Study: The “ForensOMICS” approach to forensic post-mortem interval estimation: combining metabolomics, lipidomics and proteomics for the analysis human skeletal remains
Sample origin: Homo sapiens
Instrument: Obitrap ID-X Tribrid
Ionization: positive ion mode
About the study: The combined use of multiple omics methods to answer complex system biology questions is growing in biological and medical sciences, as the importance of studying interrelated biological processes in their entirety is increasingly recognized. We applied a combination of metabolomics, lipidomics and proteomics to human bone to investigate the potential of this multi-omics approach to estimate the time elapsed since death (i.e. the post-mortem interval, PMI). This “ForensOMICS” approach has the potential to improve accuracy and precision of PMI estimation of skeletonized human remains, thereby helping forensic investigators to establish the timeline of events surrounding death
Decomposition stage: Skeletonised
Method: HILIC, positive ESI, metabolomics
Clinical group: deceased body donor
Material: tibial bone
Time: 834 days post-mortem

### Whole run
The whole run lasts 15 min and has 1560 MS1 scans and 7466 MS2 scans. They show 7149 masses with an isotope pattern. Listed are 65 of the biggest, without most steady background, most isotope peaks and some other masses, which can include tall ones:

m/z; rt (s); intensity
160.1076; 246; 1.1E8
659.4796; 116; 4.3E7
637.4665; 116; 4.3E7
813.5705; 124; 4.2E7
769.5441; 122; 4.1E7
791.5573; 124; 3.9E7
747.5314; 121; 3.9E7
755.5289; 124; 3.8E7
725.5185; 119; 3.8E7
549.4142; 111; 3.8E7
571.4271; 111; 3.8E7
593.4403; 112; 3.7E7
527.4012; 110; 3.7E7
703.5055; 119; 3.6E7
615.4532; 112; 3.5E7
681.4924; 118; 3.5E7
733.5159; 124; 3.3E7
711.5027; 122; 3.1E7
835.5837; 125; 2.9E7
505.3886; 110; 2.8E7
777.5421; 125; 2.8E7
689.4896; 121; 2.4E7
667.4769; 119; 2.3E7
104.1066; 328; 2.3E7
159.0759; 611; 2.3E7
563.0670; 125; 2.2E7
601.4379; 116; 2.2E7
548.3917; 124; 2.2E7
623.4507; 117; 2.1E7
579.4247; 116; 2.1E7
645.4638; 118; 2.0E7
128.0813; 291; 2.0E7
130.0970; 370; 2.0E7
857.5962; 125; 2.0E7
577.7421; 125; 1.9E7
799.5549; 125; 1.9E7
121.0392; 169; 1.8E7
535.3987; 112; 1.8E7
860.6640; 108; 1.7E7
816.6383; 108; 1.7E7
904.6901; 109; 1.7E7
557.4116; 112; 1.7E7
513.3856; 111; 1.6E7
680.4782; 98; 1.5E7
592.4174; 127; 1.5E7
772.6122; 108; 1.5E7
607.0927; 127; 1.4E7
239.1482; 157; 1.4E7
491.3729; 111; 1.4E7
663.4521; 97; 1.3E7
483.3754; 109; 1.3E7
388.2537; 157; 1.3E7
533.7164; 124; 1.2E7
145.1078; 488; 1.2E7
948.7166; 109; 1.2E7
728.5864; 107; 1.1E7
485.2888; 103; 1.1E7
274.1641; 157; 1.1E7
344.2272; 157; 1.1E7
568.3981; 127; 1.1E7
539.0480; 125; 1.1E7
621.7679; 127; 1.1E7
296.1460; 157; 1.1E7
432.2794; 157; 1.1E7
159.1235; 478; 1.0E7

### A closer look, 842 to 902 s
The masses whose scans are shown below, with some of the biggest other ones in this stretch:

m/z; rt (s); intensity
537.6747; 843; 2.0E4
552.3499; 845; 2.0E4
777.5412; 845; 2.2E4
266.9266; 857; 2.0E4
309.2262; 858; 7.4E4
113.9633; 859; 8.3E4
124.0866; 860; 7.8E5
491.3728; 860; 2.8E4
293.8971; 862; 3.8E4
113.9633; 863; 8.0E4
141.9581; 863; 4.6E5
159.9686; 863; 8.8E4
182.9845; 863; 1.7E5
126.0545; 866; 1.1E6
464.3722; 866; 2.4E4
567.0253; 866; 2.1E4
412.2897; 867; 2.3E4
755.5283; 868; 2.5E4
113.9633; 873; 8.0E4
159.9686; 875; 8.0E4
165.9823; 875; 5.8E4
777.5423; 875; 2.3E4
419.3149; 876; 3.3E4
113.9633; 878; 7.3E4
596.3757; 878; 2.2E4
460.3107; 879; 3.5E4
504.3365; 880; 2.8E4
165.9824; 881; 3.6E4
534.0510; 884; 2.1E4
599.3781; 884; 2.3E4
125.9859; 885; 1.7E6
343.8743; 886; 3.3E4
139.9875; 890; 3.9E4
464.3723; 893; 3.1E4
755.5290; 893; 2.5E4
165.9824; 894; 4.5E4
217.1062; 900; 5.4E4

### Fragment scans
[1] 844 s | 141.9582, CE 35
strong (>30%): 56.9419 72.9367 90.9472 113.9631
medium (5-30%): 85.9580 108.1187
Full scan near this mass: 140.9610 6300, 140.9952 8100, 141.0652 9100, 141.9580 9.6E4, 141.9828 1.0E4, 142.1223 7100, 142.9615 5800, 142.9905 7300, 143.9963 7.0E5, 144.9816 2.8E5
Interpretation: Likely inorganic or metal-containing ion.

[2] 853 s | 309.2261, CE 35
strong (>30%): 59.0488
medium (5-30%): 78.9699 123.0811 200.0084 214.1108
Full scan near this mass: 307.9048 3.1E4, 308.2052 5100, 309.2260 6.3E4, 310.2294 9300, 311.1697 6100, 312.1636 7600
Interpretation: Tentatively PPG (5), CC(O)COC(C)COC(C)COC(C)COC(C)CO (C15H32O6, [M+H]+).
Structure candidates for C15H32O6 [M+H]+, most likely first: PPG (5), CC(O)COC(C)COC(C)COC(C)COC(C)CO, p=0.52; other, p=0.48

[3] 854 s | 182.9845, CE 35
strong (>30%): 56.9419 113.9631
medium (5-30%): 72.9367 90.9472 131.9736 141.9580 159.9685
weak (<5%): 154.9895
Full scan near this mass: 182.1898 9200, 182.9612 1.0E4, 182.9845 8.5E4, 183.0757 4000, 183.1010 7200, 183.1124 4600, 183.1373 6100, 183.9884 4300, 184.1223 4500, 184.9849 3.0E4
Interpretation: Likely inorganic or metal-containing ion.

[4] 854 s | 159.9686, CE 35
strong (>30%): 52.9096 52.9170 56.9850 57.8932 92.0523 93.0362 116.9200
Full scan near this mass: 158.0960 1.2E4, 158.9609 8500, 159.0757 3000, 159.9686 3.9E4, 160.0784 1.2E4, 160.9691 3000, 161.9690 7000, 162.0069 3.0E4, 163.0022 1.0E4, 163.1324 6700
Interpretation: Likely inorganic or metal-containing ion.

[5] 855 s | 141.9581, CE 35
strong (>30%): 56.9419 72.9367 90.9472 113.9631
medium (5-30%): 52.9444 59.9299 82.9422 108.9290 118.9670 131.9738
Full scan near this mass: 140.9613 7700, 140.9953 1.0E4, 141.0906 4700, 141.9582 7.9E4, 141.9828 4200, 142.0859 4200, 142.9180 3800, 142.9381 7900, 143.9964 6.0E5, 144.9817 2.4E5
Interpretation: Likely inorganic or metal-containing ion.

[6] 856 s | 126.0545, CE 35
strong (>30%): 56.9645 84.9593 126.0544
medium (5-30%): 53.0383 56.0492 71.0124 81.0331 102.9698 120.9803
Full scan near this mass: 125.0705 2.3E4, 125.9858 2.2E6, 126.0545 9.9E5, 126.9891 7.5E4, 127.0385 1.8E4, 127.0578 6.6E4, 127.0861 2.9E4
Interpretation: Composition C6H8NO2+; not identified further. Much of the strong signal is not assigned to this ion. The spectrum may be mixed.

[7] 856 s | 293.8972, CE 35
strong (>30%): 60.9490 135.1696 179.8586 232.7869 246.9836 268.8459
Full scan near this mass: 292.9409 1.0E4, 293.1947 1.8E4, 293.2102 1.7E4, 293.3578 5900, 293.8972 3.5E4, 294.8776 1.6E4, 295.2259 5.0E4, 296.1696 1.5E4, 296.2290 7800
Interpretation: Likely inorganic or metal-containing ion.

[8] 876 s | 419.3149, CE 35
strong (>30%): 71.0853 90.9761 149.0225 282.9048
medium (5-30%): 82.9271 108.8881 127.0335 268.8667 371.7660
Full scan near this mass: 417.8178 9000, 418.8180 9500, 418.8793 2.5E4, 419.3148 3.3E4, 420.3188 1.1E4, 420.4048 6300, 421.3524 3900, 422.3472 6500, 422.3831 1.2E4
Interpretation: Composition C26H43O4+; not identified further. This scan alone may not settle the call. Much of the strong signal is not assigned to this ion. The spectrum may be mixed.

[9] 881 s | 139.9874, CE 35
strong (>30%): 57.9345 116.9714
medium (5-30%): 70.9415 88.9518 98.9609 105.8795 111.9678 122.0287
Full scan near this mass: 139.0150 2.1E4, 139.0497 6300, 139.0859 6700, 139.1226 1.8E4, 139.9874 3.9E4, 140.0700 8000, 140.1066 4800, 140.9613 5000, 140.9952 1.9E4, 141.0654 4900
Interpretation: Likely inorganic or metal-containing ion.

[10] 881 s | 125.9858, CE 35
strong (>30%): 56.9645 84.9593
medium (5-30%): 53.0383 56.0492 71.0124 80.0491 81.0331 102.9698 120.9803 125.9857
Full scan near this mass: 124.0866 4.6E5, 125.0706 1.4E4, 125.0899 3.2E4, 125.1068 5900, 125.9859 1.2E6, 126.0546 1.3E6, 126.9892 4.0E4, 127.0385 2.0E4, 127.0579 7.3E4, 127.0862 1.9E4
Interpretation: Reads as calcium adduct ion (CaC3H4NO2+). The spectrum may be mixed.

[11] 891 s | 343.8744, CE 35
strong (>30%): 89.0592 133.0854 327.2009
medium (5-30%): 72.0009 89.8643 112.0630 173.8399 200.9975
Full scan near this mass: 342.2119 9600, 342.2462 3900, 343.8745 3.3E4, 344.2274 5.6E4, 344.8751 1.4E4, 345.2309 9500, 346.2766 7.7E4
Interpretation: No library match. Formula: undetermined. The spectrum may be mixed.

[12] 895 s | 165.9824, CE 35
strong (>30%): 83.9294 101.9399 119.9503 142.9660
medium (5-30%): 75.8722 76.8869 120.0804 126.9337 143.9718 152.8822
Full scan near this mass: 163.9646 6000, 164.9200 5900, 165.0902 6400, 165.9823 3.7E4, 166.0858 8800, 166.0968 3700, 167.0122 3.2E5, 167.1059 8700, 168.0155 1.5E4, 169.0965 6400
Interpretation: Likely inorganic or metal-containing ion.

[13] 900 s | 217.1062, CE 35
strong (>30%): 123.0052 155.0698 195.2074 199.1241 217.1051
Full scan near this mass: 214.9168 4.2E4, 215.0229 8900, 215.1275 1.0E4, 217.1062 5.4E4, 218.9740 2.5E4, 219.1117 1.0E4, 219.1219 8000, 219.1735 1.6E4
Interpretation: Ion formula probably C10H17O5+. This scan alone may not settle the call.

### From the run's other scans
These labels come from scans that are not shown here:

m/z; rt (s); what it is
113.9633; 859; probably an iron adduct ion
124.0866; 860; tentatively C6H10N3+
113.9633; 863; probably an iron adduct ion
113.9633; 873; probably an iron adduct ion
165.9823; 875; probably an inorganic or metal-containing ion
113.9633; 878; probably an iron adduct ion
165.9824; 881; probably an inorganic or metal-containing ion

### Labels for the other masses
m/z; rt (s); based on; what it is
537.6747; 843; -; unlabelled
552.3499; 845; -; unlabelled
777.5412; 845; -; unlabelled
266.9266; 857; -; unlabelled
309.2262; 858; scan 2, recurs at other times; tentatively PPG (5), C15H32O6 [M+H]+, usually a lab contaminant (perhaps background, or a peak's tail)
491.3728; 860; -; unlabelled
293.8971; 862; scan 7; probably an inorganic or metal-containing ion
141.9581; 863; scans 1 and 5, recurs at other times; probably an inorganic or metal-containing ion (perhaps background, or a peak's tail)
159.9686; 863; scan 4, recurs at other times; probably an inorganic or metal-containing ion (perhaps background, or a peak's tail)
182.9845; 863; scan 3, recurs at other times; probably an inorganic or metal-containing ion (perhaps background, or a peak's tail)
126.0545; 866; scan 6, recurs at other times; probably C6H8NO2+ (the spectrum may be mixed) (perhaps background, or a peak's tail)
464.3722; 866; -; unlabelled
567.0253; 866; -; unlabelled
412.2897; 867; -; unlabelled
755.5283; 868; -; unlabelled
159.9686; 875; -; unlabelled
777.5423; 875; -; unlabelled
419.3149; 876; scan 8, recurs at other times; probably C26H43O4+ (the spectrum may be mixed) (perhaps background, or a peak's tail)
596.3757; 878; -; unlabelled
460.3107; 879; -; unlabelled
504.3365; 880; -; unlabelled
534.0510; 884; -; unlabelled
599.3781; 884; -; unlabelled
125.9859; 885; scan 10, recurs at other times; probably a calcium adduct ion (perhaps background, or a peak's tail)
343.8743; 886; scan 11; unlabelled
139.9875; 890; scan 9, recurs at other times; probably an inorganic or metal-containing ion (perhaps background, or a peak's tail)
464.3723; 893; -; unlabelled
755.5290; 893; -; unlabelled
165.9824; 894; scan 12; probably an inorganic or metal-containing ion
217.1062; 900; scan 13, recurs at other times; tentatively C10H17O5+ (perhaps background, or a peak's tail)